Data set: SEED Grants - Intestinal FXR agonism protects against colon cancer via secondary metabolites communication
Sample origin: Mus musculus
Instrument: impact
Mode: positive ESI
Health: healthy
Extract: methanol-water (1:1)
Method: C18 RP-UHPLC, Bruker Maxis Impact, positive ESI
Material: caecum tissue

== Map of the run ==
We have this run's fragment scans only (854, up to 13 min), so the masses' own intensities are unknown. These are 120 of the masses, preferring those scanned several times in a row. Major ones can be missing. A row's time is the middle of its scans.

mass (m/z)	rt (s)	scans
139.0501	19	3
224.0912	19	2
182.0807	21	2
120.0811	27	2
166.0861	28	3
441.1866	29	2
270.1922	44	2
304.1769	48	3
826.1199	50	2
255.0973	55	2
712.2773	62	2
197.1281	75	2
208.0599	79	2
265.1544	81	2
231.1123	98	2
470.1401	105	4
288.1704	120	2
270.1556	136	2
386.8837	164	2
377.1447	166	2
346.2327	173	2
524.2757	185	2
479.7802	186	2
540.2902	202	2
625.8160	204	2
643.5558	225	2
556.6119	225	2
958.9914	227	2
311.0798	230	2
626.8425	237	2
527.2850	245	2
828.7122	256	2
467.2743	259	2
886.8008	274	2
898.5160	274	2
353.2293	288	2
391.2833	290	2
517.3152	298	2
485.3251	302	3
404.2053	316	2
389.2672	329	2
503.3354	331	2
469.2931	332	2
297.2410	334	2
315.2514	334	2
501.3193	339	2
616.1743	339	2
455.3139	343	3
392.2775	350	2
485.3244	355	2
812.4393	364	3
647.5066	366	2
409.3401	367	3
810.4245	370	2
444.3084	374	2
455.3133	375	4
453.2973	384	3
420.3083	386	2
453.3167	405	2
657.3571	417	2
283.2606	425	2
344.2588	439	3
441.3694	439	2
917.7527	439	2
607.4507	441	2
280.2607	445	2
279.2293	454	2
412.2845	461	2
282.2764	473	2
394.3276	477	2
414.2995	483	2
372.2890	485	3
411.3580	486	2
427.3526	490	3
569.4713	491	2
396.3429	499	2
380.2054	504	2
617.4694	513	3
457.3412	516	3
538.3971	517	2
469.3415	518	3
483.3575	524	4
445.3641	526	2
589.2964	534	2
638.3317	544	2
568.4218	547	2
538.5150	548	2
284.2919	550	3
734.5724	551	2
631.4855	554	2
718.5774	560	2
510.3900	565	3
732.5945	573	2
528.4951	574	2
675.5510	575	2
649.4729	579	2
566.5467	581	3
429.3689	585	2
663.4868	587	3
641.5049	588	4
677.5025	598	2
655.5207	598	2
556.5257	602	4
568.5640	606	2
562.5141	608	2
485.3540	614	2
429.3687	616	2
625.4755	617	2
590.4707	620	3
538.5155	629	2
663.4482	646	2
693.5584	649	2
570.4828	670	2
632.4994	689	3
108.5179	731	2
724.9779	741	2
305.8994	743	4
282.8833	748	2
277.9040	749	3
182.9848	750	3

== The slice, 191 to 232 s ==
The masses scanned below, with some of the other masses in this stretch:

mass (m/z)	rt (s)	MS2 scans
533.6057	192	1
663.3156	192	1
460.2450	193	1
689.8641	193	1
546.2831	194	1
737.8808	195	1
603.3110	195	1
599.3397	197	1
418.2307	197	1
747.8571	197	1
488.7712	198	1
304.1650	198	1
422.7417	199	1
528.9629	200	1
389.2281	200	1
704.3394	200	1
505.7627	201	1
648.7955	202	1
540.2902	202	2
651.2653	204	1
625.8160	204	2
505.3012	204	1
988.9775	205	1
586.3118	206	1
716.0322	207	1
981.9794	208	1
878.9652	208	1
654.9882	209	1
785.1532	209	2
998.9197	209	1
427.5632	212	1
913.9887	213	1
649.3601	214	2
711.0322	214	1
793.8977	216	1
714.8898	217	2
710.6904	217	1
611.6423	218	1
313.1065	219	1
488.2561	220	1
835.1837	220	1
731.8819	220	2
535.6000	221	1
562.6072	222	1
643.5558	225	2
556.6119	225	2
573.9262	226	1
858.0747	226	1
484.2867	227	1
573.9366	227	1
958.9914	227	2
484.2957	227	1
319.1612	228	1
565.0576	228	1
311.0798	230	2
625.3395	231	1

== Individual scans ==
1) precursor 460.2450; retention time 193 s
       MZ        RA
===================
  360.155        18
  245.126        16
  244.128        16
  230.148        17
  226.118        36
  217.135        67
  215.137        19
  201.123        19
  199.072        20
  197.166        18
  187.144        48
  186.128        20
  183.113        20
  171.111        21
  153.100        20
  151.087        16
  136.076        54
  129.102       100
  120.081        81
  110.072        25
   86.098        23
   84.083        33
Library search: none. Formula: undetermined.

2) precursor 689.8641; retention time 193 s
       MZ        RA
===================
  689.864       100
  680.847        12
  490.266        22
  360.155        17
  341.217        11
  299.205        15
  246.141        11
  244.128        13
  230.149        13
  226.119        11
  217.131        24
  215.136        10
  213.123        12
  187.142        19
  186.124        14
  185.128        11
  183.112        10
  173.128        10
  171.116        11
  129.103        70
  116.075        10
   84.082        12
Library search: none. Formula: undetermined. Fragments with one fitting formula: 84.082 C5H10N+. Often a marker: 84.082 (lysine or pipecolate immonium); isomers are possible.

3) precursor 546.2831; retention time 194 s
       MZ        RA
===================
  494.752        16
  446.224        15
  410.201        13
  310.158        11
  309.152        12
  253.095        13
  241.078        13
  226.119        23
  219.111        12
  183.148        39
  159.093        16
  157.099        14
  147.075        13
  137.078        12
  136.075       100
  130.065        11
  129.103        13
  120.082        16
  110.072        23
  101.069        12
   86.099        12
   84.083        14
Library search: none. Formula: undetermined. Fragments with one fitting formula: 101.069 C4H9N2O+.

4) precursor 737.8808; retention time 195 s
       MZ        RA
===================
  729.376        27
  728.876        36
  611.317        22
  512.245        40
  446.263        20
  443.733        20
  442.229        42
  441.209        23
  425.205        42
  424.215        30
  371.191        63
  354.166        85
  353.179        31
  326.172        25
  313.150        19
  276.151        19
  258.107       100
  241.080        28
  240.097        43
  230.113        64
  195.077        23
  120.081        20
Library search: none. Formula: undetermined.

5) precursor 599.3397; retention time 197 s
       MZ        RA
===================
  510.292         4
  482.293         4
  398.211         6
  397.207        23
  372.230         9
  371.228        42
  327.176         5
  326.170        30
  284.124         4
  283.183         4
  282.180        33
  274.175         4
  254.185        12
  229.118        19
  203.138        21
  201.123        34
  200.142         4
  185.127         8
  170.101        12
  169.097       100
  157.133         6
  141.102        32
C27H47N6O9+; most likely C27H46N6O9 as [M+H]+. No structure assigned. Estimated probability 0.99. Likely class: Polypeptides.
Fragment ions:
  282.180 C14H24N3O3+
  274.175 C12H24N3O4+
  254.185 C13H24N3O2+
  203.138 C9H19N2O3+
  201.123 C9H17N2O3+
  185.127 C9H17N2O2+
  169.097 C8H13N2O2+
  157.133 C8H17N2O+
  141.102 C7H13N2O+

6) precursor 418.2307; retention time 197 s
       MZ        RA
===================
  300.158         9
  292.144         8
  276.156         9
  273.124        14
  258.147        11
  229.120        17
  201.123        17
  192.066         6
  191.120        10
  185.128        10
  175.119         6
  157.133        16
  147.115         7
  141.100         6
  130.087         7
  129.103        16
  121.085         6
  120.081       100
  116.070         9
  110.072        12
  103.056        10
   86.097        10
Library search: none. Candidate ion formulas, none certain: C22H32N3O5+ 0.21. Fragments with one fitting formula: 116.070 C5H10NO2+, 86.097 C5H12N+.

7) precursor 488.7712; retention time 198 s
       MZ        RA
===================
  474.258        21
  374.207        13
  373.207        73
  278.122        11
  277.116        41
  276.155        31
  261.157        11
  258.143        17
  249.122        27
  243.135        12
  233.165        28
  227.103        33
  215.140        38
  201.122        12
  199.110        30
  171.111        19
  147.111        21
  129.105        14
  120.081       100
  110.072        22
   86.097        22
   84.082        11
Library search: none. Formula: undetermined. Fragments with one fitting formula: 147.111 C6H15N2O2+, 86.097 C5H12N+, 84.082 C5H10N+. Often a marker: 86.097 (leucine or isoleucine immonium); isomers are possible.

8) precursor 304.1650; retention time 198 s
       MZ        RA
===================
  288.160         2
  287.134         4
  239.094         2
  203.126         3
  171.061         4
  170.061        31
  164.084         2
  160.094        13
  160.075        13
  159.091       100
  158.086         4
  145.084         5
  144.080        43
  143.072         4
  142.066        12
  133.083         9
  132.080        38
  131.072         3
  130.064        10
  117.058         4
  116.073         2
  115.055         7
The ion is C16H22N3O3+. Estimated probability 1.00. Likely class: Carboxylic acids and derivatives.
Fragment ions:
  170.061 C11H8NO+
  160.075 C10H10NO+
  159.091 C10H11N2+
  144.080 C10H10N+
  142.066 C10H8N+
  132.080 C9H10N+
  130.064 C9H8N+
  115.055 C9H7+

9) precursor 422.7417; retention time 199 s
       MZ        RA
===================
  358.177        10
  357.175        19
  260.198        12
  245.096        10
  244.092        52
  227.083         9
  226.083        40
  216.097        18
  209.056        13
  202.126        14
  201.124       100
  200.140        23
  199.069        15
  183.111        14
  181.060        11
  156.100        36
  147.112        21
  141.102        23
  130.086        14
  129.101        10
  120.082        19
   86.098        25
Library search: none. Formula: undetermined. Fragments with one fitting formula: 86.098 C5H12N+. Often a marker: 86.098 (leucine or isoleucine immonium); isomers are possible.

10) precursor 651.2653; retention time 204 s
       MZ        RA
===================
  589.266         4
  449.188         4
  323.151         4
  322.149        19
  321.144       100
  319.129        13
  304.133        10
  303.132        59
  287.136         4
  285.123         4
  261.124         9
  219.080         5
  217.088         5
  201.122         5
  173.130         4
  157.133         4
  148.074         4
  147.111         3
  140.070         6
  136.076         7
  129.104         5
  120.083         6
Best ion formula, uncertain: C33H39N4O10+. Estimated probability 0.64.
Fragment ions:
  219.080 C16H11O+
  201.122 C9H17N2O3+
  173.130 C13H17+
  140.070 C7H10NO2+
  136.076 C8H10NO+

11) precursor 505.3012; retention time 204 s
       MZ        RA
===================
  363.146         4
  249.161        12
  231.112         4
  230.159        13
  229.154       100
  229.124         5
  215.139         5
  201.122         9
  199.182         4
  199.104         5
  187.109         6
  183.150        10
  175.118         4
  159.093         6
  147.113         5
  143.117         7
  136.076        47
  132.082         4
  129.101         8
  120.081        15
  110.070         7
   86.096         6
[M+H]+ of C26H40N4O6; a weak lead is CCC(C)C(NC(=O)C1CCCN1C(=O)C(NC(=O)C(N)Cc1ccc(O)cc1)C(C)CC)C(=O)O or something close to it. A better scan would help confirm this. Estimated probability 0.52.
Fragment ions:
  231.112 C13H15N2O2+
  229.154 C11H21N2O3+
  229.124 C15H17O2+
  215.139 C10H19N2O3+
  201.122 C9H17N2O3+
  199.104 C4H15N4O5+
  183.150 C10H19N2O+
  159.093 C10H11N2+
  147.113 C6H15N2O2+
  143.117 C7H15N2O+
  136.076 C8H10NO+
  129.101 C6H13N2O+
  120.081 C8H10N+
  110.070 C5H8N3+
  86.096 C5H12N+
Chance of each structure for C26H40N4O6 [M+H]+:
  CCC(C)C(NC(=O)C1CCCN1C(=O)C(NC(=O)C(N)Cc1ccc(O)cc1)C(C)CC)C(=O)O (0.34)
  CCC(C)C(NC(=O)C1CCCN1C(=O)C(CC(C)C)NC(=O)C(N)Cc1ccc(O)cc1)C(=O)O (in silico) (0.03)
  other (0.63)

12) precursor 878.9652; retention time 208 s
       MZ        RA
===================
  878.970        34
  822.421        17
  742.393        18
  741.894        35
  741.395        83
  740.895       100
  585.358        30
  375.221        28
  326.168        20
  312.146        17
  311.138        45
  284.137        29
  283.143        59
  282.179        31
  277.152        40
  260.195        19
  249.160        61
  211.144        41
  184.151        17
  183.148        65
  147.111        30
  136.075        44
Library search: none. Formula: undetermined. Fragments with one fitting formula: 147.111 C6H15N2O2+.

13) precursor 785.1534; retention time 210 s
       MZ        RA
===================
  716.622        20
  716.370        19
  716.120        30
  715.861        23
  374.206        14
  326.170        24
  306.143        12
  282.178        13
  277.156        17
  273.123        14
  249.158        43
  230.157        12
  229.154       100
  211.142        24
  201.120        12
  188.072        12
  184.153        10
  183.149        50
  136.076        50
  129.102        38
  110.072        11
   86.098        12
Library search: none. Formula: undetermined. Fragments with one fitting formula: 86.098 C5H12N+.

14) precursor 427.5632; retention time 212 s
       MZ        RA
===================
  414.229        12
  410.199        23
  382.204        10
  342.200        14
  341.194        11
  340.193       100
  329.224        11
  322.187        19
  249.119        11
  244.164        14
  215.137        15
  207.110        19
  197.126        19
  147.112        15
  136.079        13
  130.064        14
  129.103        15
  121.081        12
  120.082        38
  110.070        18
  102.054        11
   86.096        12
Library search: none. Formula: undetermined. Fragments with one fitting formula: 102.054 C4H8NO2+, 86.096 C5H12N+.

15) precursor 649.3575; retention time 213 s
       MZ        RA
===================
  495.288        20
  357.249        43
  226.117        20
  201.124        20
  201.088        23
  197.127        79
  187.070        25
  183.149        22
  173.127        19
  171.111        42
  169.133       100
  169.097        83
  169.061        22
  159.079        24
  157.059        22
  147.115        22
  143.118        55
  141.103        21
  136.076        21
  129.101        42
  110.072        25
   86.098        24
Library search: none. Formula: undetermined. Fragments with one fitting formula: 86.098 C5H12N+. Often a marker: 86.098 (leucine or isoleucine immonium); isomers are possible.

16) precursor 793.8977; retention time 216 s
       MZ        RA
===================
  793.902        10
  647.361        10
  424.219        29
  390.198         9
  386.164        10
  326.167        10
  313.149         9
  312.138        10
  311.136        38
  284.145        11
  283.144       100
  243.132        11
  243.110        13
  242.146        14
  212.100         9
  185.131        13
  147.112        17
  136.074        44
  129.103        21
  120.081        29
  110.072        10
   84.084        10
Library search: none. Formula: undetermined. Fragments with one fitting formula: 129.103 C6H13N2O+.

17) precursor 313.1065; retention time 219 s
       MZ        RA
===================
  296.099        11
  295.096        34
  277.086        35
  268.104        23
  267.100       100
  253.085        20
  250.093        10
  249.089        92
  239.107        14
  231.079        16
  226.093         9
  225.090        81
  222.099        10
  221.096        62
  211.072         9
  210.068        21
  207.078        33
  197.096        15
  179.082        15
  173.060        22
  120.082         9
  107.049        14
C18H17O5+; most likely C18H16O5 as [M+H]+. No structure assigned. Estimated probability 0.89.
Fragment ions:
  295.096 C18H15O4+ loss of H2O
  277.086 C18H13O3+ loss of 2 H2O
  267.100 C17H15O3+ loss of CH2O2
  253.085 C16H13O3+ loss of C2H4O2
  249.089 C17H13O2+ loss of CH2O2 + H2O
  239.107 C16H15O2+ loss of C2H2O3
  231.079 C17H11O+
  225.090 C15H13O2+ loss of C3H4O3
  221.096 C16H13O+ loss of C2H4O4
  207.078 C15H11O+
  197.096 C14H13O+
  173.060 C11H9O2+
  107.049 C7H7O+

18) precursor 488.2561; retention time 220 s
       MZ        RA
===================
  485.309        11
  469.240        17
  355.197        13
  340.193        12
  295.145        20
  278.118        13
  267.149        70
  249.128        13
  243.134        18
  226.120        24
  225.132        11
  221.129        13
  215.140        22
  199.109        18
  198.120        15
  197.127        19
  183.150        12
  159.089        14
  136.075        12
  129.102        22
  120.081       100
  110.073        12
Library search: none. Formula: undetermined.

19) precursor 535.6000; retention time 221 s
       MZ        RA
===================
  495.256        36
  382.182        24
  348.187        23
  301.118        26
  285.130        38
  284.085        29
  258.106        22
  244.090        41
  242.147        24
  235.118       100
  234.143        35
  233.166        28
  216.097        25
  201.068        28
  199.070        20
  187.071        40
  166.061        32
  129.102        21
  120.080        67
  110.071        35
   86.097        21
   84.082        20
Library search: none. Formula: undetermined. Fragments with one fitting formula: 86.097 C5H12N+, 84.082 C5H10N+. Often a marker: 86.097 (leucine or isoleucine immonium), 84.082 (lysine or pipecolate immonium); isomers are possible.

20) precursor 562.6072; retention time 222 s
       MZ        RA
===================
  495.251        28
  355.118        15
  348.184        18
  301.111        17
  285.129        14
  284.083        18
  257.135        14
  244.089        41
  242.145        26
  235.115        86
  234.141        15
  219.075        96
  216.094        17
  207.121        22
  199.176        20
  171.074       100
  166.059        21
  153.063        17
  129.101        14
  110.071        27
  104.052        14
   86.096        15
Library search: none. Formula: undetermined. Fragments with one fitting formula: 86.096 C5H12N+. Often a marker: 86.096 (leucine or isoleucine immonium); isomers are possible.

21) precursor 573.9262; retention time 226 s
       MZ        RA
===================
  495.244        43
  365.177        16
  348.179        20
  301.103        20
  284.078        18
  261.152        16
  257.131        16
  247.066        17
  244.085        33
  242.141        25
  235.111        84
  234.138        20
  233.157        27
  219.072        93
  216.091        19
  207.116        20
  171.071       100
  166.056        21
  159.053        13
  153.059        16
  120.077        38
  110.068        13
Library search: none. Formula: undetermined.

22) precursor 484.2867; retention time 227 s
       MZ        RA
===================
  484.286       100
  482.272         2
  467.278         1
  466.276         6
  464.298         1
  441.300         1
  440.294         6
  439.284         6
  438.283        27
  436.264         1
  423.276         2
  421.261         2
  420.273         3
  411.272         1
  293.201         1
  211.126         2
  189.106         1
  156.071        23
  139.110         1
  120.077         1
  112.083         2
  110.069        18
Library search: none. Formula: undetermined. Mass differences fit H2O to 466.276, CH2O2 to 438.283, CH2O2 + H2O to 420.273.

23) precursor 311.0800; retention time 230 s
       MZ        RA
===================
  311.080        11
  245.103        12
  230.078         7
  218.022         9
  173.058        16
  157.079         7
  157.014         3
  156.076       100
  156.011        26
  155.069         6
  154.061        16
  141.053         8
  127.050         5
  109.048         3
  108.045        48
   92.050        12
Likely Sulfadimethoxine, COc1cc(NS(=O)(=O)c2ccc(N)cc2)nc(OC)n1 (C12H14N4O4S, [M+H]+). Estimated probability 0.78. Likely class: Benzene and substituted derivatives.
Fragment ions:
  311.080 C12H15N4O4S+ (precursor)
  245.103 C12H13N4O2+ loss of H2O2S
  218.022 C6H8N3O4S+ loss of C6H7N
  156.076 C6H10N3O2+
  156.011 C6H6NO2S+
  154.061 C6H8N3O2+
  127.050 C5H7N2O2+
  108.045 C6H6NO+
  92.050 C6H6N+
Chance of each structure for C12H14N4O4S [M+H]+:
  Sulfadimethoxine, COc1cc(NS(=O)(=O)c2ccc(N)cc2)nc(OC)n1 (0.78)
  sulphamoprine, COc1cc(OC)nc(NS(=O)(=O)c2ccc(N)cc2)n1 (0.09)
  Sulfadoxine, COc1ncnc(NS(=O)(=O)c2ccc(N)cc2)c1OC (0.05)
  other (0.08)

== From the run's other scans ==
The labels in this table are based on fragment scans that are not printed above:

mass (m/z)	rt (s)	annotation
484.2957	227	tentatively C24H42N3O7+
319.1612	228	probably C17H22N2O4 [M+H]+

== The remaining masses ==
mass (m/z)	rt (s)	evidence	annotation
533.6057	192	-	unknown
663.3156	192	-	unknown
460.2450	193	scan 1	unknown
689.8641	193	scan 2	unknown
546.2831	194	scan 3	unknown
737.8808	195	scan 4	unknown
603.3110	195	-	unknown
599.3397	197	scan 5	probably C27H46N6O9 [M+H]+
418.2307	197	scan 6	unknown
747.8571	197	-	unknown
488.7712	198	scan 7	unknown
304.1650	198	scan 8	C16H22N3O3+
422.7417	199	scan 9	unknown
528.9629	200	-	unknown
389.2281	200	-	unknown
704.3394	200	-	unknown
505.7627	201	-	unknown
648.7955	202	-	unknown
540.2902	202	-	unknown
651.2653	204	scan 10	tentatively C33H39N4O10+
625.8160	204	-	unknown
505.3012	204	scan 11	tentatively CCC(C)C(NC(=O)C1CCCN1C(=O)C(NC(=O)C(N)Cc1ccc(O)cc1)C(C)CC)C(=O)O or an isomer, C26H40N4O6 [M+H]+
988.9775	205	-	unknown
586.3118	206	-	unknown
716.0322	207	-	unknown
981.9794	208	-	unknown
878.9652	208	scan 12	unknown
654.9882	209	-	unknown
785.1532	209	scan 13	unknown
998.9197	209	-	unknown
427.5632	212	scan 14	unknown
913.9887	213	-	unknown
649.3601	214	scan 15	unknown
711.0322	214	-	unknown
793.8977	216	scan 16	unknown
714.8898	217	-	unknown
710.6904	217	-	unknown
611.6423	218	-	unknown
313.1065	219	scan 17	probably C18H16O5 [M+H]+
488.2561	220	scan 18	unknown
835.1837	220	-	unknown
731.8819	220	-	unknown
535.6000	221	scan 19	unknown
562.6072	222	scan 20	unknown
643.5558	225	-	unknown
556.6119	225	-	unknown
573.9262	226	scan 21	unknown
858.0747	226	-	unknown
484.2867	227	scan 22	unknown
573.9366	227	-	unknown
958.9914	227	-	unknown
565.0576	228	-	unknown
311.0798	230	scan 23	likely Sulfadimethoxine, C12H14N4O4S [M+H]+, often an added standard
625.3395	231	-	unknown